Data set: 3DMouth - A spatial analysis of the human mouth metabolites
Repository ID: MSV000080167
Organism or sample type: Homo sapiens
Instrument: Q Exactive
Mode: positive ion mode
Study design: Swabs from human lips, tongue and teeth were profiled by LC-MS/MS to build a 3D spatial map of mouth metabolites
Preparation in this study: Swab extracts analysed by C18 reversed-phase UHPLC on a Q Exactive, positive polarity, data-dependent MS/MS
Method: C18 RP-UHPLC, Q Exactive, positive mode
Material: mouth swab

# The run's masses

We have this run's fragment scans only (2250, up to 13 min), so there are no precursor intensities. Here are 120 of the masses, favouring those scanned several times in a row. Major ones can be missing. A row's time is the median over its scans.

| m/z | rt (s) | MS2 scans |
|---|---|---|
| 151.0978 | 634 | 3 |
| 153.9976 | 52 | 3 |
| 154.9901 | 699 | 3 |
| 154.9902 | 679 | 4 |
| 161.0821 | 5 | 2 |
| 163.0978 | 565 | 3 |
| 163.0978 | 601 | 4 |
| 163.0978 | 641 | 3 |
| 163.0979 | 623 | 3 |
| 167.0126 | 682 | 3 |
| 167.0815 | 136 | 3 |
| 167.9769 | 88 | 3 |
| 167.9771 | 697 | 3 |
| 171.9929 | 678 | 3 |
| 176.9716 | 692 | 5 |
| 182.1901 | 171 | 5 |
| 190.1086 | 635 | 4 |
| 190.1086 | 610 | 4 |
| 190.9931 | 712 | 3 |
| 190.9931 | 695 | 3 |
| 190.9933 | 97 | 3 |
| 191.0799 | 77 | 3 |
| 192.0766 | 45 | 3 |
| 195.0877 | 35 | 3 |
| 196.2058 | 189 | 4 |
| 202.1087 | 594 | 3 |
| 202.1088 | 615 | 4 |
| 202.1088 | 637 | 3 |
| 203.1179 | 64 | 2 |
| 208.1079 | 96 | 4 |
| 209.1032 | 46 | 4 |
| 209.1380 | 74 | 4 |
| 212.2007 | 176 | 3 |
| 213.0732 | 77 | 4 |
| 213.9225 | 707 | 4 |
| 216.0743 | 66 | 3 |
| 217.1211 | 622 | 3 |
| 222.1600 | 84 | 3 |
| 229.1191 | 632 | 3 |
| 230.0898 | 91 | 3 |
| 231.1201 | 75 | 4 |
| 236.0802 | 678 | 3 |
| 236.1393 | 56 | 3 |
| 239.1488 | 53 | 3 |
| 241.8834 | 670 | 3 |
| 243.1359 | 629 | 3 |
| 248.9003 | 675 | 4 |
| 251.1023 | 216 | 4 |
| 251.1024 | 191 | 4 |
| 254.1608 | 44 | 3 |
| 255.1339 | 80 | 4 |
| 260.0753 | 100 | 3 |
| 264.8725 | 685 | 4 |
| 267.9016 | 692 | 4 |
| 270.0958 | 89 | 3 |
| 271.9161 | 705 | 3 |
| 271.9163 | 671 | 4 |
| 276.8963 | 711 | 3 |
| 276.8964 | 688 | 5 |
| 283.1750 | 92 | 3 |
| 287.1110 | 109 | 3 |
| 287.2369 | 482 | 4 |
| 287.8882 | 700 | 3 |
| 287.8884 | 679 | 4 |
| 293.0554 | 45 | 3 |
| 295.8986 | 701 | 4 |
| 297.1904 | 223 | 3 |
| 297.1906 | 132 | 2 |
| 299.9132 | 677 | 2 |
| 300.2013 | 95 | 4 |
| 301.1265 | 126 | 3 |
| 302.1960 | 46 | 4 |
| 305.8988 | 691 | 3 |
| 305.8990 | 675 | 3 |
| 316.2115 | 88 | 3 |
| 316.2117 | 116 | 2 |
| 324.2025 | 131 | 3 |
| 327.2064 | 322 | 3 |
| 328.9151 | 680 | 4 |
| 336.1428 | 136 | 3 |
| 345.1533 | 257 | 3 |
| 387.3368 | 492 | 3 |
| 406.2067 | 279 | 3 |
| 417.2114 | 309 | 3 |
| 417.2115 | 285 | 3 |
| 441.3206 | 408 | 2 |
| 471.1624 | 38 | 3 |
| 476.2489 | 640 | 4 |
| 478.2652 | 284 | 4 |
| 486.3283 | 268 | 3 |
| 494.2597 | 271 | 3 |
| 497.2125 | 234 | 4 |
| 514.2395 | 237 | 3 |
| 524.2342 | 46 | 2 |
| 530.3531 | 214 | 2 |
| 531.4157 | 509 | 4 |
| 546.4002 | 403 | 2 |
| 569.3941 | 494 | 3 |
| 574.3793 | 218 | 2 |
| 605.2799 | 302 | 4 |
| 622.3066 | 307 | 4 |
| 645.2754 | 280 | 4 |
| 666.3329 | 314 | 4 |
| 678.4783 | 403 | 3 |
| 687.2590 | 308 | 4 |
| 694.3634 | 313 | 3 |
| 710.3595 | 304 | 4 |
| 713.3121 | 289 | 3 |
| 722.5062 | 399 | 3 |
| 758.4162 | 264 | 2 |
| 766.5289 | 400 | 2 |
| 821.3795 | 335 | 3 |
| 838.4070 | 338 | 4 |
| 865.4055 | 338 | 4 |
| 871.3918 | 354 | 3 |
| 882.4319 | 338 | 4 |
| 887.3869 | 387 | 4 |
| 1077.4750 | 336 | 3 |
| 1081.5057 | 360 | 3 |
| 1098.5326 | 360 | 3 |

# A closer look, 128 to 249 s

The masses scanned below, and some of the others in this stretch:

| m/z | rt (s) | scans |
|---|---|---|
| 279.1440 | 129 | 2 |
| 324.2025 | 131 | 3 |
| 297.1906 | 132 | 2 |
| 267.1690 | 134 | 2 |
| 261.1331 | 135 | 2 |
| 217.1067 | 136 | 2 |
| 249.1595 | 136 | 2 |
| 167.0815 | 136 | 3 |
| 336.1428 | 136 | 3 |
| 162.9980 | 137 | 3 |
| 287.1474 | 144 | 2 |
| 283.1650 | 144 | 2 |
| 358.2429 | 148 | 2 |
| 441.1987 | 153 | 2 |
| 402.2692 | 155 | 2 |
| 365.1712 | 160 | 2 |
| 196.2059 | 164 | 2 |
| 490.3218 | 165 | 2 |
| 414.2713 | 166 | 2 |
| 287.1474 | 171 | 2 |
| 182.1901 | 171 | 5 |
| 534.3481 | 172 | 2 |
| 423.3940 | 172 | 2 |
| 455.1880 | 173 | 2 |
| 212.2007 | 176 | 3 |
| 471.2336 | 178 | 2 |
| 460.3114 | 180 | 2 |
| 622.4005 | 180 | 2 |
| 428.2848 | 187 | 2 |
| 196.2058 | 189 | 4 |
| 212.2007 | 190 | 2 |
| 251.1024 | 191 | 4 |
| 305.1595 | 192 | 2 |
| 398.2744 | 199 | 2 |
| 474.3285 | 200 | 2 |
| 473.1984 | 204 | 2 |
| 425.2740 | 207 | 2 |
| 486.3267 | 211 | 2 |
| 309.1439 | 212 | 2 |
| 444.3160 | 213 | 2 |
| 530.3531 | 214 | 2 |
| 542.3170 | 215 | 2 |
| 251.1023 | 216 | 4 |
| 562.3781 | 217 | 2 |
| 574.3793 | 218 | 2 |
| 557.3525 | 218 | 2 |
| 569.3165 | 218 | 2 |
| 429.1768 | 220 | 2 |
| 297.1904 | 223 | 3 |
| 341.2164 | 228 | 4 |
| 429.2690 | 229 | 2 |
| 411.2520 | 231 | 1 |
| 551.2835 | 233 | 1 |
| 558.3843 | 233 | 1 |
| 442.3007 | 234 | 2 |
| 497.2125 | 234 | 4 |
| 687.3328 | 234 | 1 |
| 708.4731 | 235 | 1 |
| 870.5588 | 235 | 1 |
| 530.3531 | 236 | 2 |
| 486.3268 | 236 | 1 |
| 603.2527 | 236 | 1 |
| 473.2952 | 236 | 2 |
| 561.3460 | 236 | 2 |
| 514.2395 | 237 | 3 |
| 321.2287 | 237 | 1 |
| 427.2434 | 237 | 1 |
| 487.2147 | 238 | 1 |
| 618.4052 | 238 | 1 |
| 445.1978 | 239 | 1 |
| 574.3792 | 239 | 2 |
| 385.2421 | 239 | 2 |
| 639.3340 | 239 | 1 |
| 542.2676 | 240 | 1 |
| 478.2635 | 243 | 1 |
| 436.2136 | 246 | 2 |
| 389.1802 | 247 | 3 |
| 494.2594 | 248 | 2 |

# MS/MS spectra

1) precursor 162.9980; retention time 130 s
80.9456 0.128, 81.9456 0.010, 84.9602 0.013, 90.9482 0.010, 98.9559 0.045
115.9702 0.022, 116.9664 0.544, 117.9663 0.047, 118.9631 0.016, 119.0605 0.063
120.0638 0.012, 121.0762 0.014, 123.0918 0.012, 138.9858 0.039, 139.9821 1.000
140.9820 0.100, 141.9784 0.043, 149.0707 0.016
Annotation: Likely inorganic or metal-containing ion. Estimated probability 0.80.

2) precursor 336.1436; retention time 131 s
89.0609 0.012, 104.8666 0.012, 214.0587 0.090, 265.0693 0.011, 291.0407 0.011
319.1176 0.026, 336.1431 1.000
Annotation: C16H19N5NaO2+; most likely C16H19N5O2 as [M+Na]+. No structure assigned. A better scan would help confirm this. Estimated probability 0.83.
Annotated peaks: 214.0587 = C9H9N3NaO2+; 265.0693 = C12H10N4NaO2+ (C4H9N lost); 319.1176 = C16H16N4NaO2+ (NH3 lost); 336.1431 = precursor

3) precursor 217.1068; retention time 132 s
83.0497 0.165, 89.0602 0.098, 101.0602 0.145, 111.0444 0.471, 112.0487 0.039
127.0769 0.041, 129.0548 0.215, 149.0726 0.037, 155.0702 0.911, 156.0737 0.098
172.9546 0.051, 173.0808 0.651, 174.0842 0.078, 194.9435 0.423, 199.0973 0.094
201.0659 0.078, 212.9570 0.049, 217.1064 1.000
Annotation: Tentatively Lactone G (AA-DEG), O=C1CCCCC(=O)OCCOCCO1 (C10H16O5, [M+H]+). Estimated probability 0.62.
Structure candidates for C10H16O5 [M+H]+, most likely first: Lactone G (AA-DEG), O=C1CCCCC(=O)OCCOCCO1 62%; something else 38%
Annotated peaks: 83.0497 = C5H7O+; 89.0602 = C4H9O2+; 101.0602 = C5H9O2+; 111.0444 = C6H7O2+; 129.0548 = C6H9O3+ (C4H8O2 lost); 173.0808 = C8H13O4+ (C2H4O lost); 199.0973 = C10H15O4+ (H2O lost); 217.1064 = precursor

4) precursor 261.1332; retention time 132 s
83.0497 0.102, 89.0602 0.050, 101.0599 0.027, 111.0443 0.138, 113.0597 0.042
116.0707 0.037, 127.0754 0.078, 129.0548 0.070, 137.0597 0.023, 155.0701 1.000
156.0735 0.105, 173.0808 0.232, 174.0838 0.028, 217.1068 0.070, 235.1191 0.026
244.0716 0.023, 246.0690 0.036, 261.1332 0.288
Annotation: Probably not a sample metabolite as such: magnesium adduct ion, MgC12H19N3O2+. Estimated probability 0.65.

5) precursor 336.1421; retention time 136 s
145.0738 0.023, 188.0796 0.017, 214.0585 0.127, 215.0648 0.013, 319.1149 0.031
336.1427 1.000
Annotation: C16H19N5NaO2+; most likely C16H19N5O2 as [M+Na]+. No structure assigned. Estimated probability 0.82.
Annotated peaks: 145.0738 = C7H10N2Na+; 188.0796 = C8H11N3NaO+; 214.0585 = C9H9N3NaO2+; 319.1149 = C16H16N4NaO2+ (NH3 lost); 336.1427 = precursor

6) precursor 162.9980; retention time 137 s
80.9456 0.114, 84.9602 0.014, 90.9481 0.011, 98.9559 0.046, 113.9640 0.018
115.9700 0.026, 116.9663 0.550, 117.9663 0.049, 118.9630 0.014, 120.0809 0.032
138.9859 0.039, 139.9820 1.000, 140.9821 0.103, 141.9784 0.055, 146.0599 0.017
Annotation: Likely inorganic or metal-containing ion. Estimated probability 0.80.

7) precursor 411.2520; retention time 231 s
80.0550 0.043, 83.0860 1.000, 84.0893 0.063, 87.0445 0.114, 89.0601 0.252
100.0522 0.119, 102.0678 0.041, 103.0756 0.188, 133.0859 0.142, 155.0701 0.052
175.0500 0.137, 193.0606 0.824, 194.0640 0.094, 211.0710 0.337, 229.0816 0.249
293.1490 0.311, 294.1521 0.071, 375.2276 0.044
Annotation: Candidate ion formulas, none certain: C21H35N2O6+, score 0.09. Small ions: 89.0601 C4H9O2+, 87.0445 C4H7O2+, 83.0860 C6H11+. Commonly read as 89.0601 (polyethylene glycol unit), though other structures fit.

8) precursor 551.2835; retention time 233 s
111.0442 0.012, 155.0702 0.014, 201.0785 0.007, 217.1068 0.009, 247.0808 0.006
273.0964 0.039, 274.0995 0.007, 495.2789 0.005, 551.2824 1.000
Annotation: C24H48KO11+; most likely C24H48O11 as [M+K]+. No structure assigned. This ion alone may not settle the call. Estimated probability 0.87.
Annotated peaks: 111.0442 = C6H7O2+; 217.1068 = C10H17O5+; 247.0808 = C10H15O7+; 273.0964 = C12H17O7+; 551.2824 = precursor

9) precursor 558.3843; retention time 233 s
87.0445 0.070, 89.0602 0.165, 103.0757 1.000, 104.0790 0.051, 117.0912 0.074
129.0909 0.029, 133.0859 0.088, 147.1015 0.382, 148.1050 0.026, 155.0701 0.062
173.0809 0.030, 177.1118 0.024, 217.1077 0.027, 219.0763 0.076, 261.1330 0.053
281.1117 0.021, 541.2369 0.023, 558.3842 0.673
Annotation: C26H56NO11+; most likely C26H52O11 as [M+NH4]+. No structure assigned. Estimated probability 0.86.
Structure candidates, most likely first: COCCOCCOCCOCCOCCOCCOCCOCCOCCCCC(=O)OC(C)(C)C as [M+NH4]+ (in silico) 8%; CCCNCCOCCOCCOCCOCCOCCOCCOCCOCCOCCOCCOC as [M+H]+ 7%; COCCOCCOCCOCCOCCOCCOCCOCCOC(C)C(=O)OC(C)CC(C)C as [M+NH4]+ 3%; something else 82%
Annotated peaks: 87.0445 = C4H7O2+; 89.0602 = C4H9O2+; 103.0757 = C5H11O2+; 117.0912 = C6H13O2+; 147.1015 = C7H15O3+; 261.1330 = C12H21O6+; 558.3842 = precursor

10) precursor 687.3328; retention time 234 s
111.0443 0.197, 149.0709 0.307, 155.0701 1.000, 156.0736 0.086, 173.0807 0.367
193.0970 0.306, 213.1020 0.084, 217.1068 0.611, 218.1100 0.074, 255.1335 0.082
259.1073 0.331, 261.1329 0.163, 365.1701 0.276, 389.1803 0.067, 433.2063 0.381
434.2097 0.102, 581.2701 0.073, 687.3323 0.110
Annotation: Best ion formula, uncertain: C32H51N2O14+. Estimated probability 0.85.
Annotated peaks: 111.0443 = C6H7O2+; 149.0709 = C8H9N2O+; 173.0807 = C8H13O4+; 193.0970 = C10H13N2O2+; 213.1020 = C13H13N2O+; 217.1068 = C10H17O5+; 255.1335 = C12H19N2O4+; 259.1073 = C14H15N2O3+; 261.1329 = C12H21O6+; 365.1701 = C18H25N2O6+; 581.2701 = C28H41N2O11+; 687.3323 = precursor

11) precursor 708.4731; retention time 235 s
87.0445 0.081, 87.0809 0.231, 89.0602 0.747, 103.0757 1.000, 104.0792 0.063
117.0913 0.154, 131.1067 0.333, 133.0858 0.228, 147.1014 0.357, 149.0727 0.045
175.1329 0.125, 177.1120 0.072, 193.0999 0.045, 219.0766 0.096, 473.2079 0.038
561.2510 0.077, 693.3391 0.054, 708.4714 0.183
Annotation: C32H70NO15+; most likely C32H66O15 as [M+NH4]+. No structure assigned. Estimated probability 0.73. Class: Organooxygen compounds.
Annotated peaks: 87.0445 = C4H7O2+; 87.0809 = C5H11O+; 89.0602 = C4H9O2+; 103.0757 = C5H11O2+; 117.0913 = C6H13O2+; 131.1067 = C7H15O2+; 147.1014 = C7H15O3+; 175.1329 = C9H19O3+; 177.1120 = C8H17O4+; 708.4714 = precursor

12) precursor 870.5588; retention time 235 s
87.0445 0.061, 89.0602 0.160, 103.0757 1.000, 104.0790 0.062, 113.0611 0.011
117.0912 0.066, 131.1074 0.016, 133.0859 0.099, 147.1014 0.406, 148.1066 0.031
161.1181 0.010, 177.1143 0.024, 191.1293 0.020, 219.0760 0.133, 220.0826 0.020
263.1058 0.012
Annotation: Small ions: 89.0602 C4H9O2+, 87.0445 C4H7O2+. Commonly read as 89.0602 (polyethylene glycol unit), though other structures fit.

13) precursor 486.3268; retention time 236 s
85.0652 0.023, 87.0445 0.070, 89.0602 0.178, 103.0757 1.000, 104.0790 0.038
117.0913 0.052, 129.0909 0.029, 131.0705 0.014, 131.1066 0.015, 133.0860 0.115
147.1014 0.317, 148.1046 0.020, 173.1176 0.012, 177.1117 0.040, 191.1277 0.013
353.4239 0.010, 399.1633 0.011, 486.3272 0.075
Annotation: Tentatively C=CCOCCOCCOCCOCCOCCOCCOCCOCCOCCOC (C22H44O10, [M+NH4]+). Estimated probability 0.60. Class: Organooxygen compounds.
Structure candidates for C22H44O10 [M+NH4]+, most likely first: C=CCOCCOCCOCCOCCOCCOCCOCCOCCOCCOC 60%; something else 40%
Annotated peaks: 87.0445 = C4H7O2+; 89.0602 = C4H9O2+; 103.0757 = C5H11O2+; 117.0913 = C6H13O2+; 147.1014 = C7H15O3+; 486.3272 = precursor

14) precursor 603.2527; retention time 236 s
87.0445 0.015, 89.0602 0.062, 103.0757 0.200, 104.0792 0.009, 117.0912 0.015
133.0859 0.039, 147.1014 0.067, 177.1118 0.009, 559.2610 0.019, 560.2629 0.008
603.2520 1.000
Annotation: Candidate ion formulas, none certain: C24H43O17+, score 0.27. Small ions: 89.0602 C4H9O2+, 87.0445 C4H7O2+. Commonly read as 89.0602 (polyethylene glycol unit), though other structures fit.

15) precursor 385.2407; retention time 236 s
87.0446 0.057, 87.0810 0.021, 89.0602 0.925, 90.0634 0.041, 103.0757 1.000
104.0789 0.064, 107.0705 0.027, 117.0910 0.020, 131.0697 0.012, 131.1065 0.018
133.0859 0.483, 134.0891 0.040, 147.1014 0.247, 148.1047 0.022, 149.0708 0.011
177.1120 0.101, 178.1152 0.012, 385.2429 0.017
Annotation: Tentatively COCCOCCOCCOCCOCCOCCOCCOCCO (C17H36O9, [M+H]+). Estimated probability 0.53. Class: Organooxygen compounds.
Structure candidates for C17H36O9 [M+H]+, most likely first: COCCOCCOCCOCCOCCOCCOCCOCCO 53%; something else 47%
Annotated peaks: 87.0446 = C4H7O2+; 89.0602 = C4H9O2+; 103.0757 = C5H11O2+; 147.1014 = C7H15O3+; 177.1120 = C8H17O4+; 385.2429 = precursor

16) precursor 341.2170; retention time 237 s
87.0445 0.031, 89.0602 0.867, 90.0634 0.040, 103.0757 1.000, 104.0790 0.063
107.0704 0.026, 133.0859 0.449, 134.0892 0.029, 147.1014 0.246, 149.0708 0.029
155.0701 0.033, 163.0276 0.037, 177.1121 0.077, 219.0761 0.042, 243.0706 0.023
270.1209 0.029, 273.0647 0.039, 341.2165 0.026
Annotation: Tentatively COCCOCCOCCOCCOCCOCCOCCO or a related isomer (C15H32O8, [M+H]+). Estimated probability 0.52. Class: Organooxygen compounds.
Structure candidates for C15H32O8 [M+H]+, most likely first: COCCOCCOCCOCCOCCOCCOCCO 50%; something else 50%
Annotated peaks: 89.0602 = C4H9O2+; 103.0757 = C5H11O2+; 147.1014 = C7H15O3+; 177.1121 = C8H17O4+; 341.2165 = precursor

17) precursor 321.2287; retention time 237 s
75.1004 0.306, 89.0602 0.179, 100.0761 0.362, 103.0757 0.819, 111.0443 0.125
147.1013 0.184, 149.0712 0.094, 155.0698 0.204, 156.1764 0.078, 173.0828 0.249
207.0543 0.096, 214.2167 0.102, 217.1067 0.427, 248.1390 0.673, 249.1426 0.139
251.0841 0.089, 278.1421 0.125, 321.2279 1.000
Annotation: C17H29N4O2+; most likely C17H28N4O2 as [M+H]+. No structure assigned. Estimated probability 0.74.
Structure candidates for C17H28N4O2 [M+H]+, most likely first: CCN(CC)C(=O)Nc1ccc(C)c(NC(=O)N(CC)CC)c1 31%; CCN(CC)C(=O)Nc1cccc(NC(=O)N(CC)CC)c1C 4%; something else 65%
Annotated peaks: 100.0761 = C5H10NO+; 103.0757 = C5H11O2+; 111.0443 = C6H7O2+; 149.0712 = C8H9N2O+; 173.0828 = C9H9N4+; 248.1390 = C13H18N3O2+ (C4H11N lost); 321.2279 = precursor

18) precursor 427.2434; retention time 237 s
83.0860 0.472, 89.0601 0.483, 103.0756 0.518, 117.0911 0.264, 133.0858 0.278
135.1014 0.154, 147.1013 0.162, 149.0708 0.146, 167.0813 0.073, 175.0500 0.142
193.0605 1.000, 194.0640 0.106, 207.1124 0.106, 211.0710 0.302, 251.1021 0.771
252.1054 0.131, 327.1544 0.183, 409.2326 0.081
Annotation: Best ion formula, uncertain: C21H35N2O7+. Estimated probability 0.81.
Annotated peaks: 83.0860 = C6H11+; 89.0601 = C4H9O2+; 103.0756 = C5H11O2+; 117.0911 = C6H13O2+; 135.1014 = C6H15O3+; 147.1013 = C7H15O3+; 149.0708 = C8H9N2O+; 167.0813 = C8H11N2O2+; 175.0500 = C9H7N2O2+; 193.0605 = C9H9N2O3+; 207.1124 = C11H15N2O2+; 211.0710 = C9H11N2O4+; 251.1021 = C12H15N2O4+; 327.1544 = C15H23N2O6+; 409.2326 = C21H33N2O6+ (H2O lost)

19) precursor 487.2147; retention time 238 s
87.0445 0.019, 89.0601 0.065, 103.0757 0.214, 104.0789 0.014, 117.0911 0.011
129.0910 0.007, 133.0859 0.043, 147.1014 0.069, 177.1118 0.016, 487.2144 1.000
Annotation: C21H36NaO11+; most likely C21H36O11 as [M+Na]+. No structure assigned. This ion alone may not settle the call. Estimated probability 0.89.
Annotated peaks: 87.0445 = C4H7O2+; 89.0601 = C4H9O2+; 103.0757 = C5H11O2+; 117.0911 = C6H13O2+; 147.1014 = C7H15O3+; 177.1118 = C8H17O4+; 487.2144 = precursor

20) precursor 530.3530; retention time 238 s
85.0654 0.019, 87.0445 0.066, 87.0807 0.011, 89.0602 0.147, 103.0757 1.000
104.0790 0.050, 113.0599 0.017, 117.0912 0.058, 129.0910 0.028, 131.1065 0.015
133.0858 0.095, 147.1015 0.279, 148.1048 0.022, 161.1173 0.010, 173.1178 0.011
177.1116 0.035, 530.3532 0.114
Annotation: Comes out with scan 8, and together they fit one molecule, C24H48O11, as [M+K]+ there and [M+NH4]+ here. Tentatively C=CCOCCOCCOCCOCCOCCOCCOCCOCCOCCOCCOC (C24H48O11, [M+NH4]+). Estimated probability 0.55. Class: Organooxygen compounds.
Structure candidates for C24H48O11 [M+NH4]+, most likely first: C=CCOCCOCCOCCOCCOCCOCCOCCOCCOCCOCCOC 55%; C=COCCCOCCOCCOCCOCCOCCOCCOCCOCCOCCOC 3%; something else 42%
Annotated peaks: 87.0445 = C4H7O2+; 89.0602 = C4H9O2+; 103.0757 = C5H11O2+; 117.0912 = C6H13O2+; 147.1015 = C7H15O3+; 530.3532 = precursor

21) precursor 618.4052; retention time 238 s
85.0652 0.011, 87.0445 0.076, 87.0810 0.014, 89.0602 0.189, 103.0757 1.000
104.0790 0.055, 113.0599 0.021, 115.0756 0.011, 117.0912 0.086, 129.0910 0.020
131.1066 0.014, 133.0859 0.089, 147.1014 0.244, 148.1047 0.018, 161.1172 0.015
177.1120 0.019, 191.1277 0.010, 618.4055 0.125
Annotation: Tentatively C=CCOCCOCCOCCOCCOCCOCCOCCOCCOCCOCCOCCOCCOC (C28H56O13, [M+NH4]+). Estimated probability 0.57.
Structure candidates for C28H56O13 [M+NH4]+, most likely first: C=CCOCCOCCOCCOCCOCCOCCOCCOCCOCCOCCOCCOCCOC 57%; COCCOCCOCCOCCOCCOCCOCCOCCOCCOCCOCCOC1CCCCO1 5%; C=COCCCOCCOCCOCCOCCOCCOCCOCCOCCOCCOCCOCCOC 3%; something else 35%
Annotated peaks: 87.0445 = C4H7O2+; 89.0602 = C4H9O2+; 103.0757 = C5H11O2+; 117.0912 = C6H13O2+; 147.1014 = C7H15O3+; 618.4055 = precursor

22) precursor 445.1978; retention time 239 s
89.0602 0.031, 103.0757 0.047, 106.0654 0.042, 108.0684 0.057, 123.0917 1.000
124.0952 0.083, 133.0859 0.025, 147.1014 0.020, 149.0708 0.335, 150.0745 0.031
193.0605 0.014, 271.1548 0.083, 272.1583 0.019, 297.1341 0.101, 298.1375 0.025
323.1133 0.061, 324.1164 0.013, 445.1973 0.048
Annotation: Candidate ion formulas, none certain: C23H29N2O7+, score 0.44; C24H25N6O3+, score 0.08. Small ions: 123.0917 C7H11N2+.

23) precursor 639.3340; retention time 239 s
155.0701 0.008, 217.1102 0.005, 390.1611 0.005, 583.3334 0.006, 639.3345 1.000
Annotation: Appears at about the same time as scan 21, and the two masses fit one molecule, C28H56O13, as [M+NH4]+ there and [M+K]+ here. So this ion is probably C28H56KO13+.

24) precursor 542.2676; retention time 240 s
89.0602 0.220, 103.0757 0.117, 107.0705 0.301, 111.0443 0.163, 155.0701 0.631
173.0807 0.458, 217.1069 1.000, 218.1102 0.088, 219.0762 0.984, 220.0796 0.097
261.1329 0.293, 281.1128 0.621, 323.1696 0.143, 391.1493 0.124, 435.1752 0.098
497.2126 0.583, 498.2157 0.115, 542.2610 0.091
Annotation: Precursor loses C2H7N to 497.2126. Small ions: 107.0705 C4H11O3+, 89.0602 C4H9O2+. Commonly read as 89.0602 (polyethylene glycol unit), though other structures fit.

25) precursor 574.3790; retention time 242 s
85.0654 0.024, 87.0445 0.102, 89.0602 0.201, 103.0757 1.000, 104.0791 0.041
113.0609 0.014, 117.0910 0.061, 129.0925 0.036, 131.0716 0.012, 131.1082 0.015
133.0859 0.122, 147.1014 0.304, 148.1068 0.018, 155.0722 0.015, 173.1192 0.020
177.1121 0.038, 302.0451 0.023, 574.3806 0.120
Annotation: Tentatively C=CCOCCOCCOCCOCCOCCOCCOCCOCCOCCOCCOCCOC (C26H52O12, [M+NH4]+). Estimated probability 0.50. Class: Organooxygen compounds.
Structure candidates for C26H52O12 [M+NH4]+, most likely first: C=CCOCCOCCOCCOCCOCCOCCOCCOCCOCCOCCOCCOC 50%; COCCOCCOCCOCCOCCOCCOCCOCCOCCOCCOC1CCCCO1 6%; COCCOCCOCCOCCOCCOCCOCCOCCOCCOCCC(=O)OC(C)(C)C 5%; something else 39%
Annotated peaks: 87.0445 = C4H7O2+; 89.0602 = C4H9O2+; 103.0757 = C5H11O2+; 117.0910 = C6H13O2+; 147.1014 = C7H15O3+; 574.3806 = precursor

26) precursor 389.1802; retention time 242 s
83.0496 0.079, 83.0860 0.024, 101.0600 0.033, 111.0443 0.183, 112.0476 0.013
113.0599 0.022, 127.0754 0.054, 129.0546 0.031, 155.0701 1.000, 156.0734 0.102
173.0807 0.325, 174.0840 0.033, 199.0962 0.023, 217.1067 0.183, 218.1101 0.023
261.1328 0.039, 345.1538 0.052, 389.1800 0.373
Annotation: Best ion formula, uncertain: C18H29O9+. May be an in-source fragment. Estimated probability 0.85.
Annotated peaks: 83.0496 = C5H7O+; 111.0443 = C6H7O2+; 127.0754 = C7H11O2+; 173.0807 = C8H13O4+; 217.1067 = C10H17O5+; 345.1538 = C16H25O8+ (C2H4O lost); 389.1800 = precursor

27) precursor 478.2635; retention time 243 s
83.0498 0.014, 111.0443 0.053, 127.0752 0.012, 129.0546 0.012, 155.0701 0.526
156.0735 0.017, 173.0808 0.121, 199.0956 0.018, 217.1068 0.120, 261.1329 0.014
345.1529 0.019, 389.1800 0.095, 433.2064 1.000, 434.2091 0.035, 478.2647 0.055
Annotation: C22H40NO10+; most likely C22H36O10 as [M+NH4]+. No structure assigned. A better scan would help confirm this. Estimated probability 0.76.
Annotated peaks: 111.0443 = C6H7O2+; 173.0808 = C8H13O4+; 217.1068 = C10H17O5+; 389.1800 = C18H29O9+ (C4H11NO lost); 433.2064 = C20H33O10+ (C2H7N lost); 478.2647 = precursor

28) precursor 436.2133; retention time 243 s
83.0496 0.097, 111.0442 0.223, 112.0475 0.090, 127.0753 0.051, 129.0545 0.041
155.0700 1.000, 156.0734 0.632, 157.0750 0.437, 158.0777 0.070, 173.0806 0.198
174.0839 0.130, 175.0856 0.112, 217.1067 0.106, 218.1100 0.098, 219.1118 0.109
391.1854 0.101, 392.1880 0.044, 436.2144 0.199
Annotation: Probably not a sample metabolite as such: magnesium adduct ion, MgC16H34N3O9+. Estimated probability 0.76.

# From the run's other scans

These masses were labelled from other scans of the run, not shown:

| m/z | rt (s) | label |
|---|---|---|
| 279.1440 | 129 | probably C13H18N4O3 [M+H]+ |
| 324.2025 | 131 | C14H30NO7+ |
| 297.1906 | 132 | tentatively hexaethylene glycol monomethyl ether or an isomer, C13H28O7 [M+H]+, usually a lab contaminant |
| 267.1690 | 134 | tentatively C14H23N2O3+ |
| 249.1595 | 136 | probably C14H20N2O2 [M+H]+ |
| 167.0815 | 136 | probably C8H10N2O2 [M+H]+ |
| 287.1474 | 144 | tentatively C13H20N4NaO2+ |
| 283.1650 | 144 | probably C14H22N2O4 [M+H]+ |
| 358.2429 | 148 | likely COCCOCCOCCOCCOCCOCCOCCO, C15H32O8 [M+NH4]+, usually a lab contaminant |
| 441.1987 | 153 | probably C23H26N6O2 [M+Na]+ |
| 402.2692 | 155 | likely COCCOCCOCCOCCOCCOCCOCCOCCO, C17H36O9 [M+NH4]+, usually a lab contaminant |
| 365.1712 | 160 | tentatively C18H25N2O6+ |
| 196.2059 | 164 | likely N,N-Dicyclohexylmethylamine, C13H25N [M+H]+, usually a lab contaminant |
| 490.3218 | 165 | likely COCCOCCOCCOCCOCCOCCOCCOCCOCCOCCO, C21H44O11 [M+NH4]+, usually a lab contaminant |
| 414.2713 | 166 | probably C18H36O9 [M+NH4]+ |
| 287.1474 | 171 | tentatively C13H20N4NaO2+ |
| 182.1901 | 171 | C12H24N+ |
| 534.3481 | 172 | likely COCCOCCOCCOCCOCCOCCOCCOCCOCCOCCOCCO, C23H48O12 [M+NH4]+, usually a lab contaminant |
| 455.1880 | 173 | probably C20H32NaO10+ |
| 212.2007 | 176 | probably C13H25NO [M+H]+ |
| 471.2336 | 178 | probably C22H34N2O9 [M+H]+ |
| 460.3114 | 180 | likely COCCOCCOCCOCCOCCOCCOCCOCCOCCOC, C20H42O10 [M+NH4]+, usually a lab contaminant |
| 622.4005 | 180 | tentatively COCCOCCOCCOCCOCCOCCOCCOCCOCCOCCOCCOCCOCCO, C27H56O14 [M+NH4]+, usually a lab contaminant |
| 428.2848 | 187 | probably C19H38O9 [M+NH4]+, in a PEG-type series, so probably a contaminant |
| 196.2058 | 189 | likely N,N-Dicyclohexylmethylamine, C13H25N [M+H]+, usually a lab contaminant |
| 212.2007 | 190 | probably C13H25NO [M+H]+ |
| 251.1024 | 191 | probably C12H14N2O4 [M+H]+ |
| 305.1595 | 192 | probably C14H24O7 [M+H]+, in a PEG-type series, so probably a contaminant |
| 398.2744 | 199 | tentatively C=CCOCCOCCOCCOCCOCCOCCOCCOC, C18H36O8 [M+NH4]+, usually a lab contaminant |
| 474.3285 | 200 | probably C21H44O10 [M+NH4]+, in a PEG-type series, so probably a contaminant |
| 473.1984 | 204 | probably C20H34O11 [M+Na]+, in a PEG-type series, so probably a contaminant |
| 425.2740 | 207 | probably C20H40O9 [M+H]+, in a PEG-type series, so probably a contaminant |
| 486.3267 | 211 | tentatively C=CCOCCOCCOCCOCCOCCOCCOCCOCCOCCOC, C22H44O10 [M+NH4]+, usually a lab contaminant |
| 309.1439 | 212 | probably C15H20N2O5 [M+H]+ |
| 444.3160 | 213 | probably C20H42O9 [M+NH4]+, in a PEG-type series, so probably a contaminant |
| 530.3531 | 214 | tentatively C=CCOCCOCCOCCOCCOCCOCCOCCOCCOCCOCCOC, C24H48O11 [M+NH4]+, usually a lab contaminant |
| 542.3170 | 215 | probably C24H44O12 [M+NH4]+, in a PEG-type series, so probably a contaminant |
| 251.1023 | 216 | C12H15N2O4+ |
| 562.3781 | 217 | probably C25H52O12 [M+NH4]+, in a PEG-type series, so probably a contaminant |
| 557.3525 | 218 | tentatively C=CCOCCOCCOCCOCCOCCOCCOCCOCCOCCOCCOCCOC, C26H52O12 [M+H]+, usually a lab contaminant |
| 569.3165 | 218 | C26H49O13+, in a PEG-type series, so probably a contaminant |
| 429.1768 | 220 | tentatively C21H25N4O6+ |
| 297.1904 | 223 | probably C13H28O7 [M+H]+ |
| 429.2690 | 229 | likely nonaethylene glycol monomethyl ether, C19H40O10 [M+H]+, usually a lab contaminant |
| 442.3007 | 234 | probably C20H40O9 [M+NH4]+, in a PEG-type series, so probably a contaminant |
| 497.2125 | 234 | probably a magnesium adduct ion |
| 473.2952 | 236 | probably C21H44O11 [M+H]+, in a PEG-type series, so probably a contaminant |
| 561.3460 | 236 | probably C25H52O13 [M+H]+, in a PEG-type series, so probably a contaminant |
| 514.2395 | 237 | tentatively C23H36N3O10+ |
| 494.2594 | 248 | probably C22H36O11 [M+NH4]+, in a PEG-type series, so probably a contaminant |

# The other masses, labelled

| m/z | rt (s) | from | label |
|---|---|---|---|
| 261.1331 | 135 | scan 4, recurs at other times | probably a magnesium adduct ion (perhaps background, or a peak's tail) |
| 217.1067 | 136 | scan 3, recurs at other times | tentatively Lactone G (AA-DEG), C10H16O5 [M+H]+, usually a lab contaminant (perhaps background, or a peak's tail) |
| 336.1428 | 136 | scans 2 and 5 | probably C16H19N5O2 [M+Na]+ |
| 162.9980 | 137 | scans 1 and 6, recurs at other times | probably an inorganic or metal-containing ion (perhaps background, or a peak's tail) |
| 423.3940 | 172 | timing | probably [2M+H]+ of the molecule that gives 212.2007 (C13H25NO) |
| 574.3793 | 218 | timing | probably [M+NH4]+ of the molecule that gives 557.3525 (tentatively C=CCOCCOCCOCCOCCOCCOCCOCCOCCOCCOCCOCCOC), usually a lab contaminant |
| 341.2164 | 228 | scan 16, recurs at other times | tentatively COCCOCCOCCOCCOCCOCCOCCO or an isomer, C15H32O8 [M+H]+, usually a lab contaminant (perhaps background, or a peak's tail) |
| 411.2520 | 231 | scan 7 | unlabelled |
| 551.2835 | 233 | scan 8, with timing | probably [M+K]+ of the molecule that gives 530.3531 (tentatively C=CCOCCOCCOCCOCCOCCOCCOCCOCCOCCOCCOC), usually a lab contaminant |
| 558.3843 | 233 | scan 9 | probably C26H52O11 [M+NH4]+, in a PEG-type series, so probably a contaminant |
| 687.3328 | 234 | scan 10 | tentatively C32H51N2O14+ |
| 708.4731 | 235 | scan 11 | probably C32H66O15 [M+NH4]+, in a PEG-type series, so probably a contaminant |
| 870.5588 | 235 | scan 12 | unlabelled |
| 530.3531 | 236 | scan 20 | tentatively C=CCOCCOCCOCCOCCOCCOCCOCCOCCOCCOCCOC, C24H48O11 [M+NH4]+, usually a lab contaminant |
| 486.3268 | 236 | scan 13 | tentatively C=CCOCCOCCOCCOCCOCCOCCOCCOCCOCCOC, C22H44O10 [M+NH4]+, usually a lab contaminant |
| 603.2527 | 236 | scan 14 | unlabelled |
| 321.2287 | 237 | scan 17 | probably C17H28N4O2 [M+H]+ |
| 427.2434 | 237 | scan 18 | tentatively C21H35N2O7+ |
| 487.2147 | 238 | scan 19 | probably C21H36O11 [M+Na]+ |
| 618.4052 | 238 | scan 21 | tentatively C=CCOCCOCCOCCOCCOCCOCCOCCOCCOCCOCCOCCOCCOC, C28H56O13 [M+NH4]+, usually a lab contaminant |
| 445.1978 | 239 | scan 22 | unlabelled |
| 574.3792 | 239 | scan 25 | tentatively C=CCOCCOCCOCCOCCOCCOCCOCCOCCOCCOCCOCCOC, C26H52O12 [M+NH4]+, usually a lab contaminant |
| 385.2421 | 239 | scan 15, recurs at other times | tentatively COCCOCCOCCOCCOCCOCCOCCOCCO, C17H36O9 [M+H]+, usually a lab contaminant (perhaps background, or a peak's tail) |
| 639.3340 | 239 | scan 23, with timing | probably [M+K]+ of the molecule that gives 618.4052 (tentatively C=CCOCCOCCOCCOCCOCCOCCOCCOCCOCCOCCOCCOCCOC), usually a lab contaminant |
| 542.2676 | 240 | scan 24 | unlabelled |
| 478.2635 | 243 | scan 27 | probably C22H36O10 [M+NH4]+ |
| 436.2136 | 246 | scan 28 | probably a magnesium adduct ion |
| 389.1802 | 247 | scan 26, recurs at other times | tentatively C18H29O9+ (perhaps background, or a peak's tail) |

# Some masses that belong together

- At 176 s, 2 masses probably come from one molecule, C13H25NO: 212.2007 [M+H]+ and 423.3940 [2M+H]+.
- At 218 s, 2 masses probably come from one molecule, tentatively C=CCOCCOCCOCCOCCOCCOCCOCCOCCOCCOCCOCCOC (C26H52O12), usually a lab contaminant: 557.3525 [M+H]+ and 574.3793 [M+NH4]+.
- At 236 s, 2 masses probably come from one molecule, tentatively C=CCOCCOCCOCCOCCOCCOCCOCCOCCOCCOCCOC (C24H48O11), usually a lab contaminant: 530.3531 [M+NH4]+ and 551.2835 [M+K]+.
- At 238 s, 2 masses probably come from one molecule, tentatively C=CCOCCOCCOCCOCCOCCOCCOCCOCCOCCOCCOCCOCCOC (C28H56O13), usually a lab contaminant: 618.4052 [M+NH4]+ and 639.3340 [M+K]+.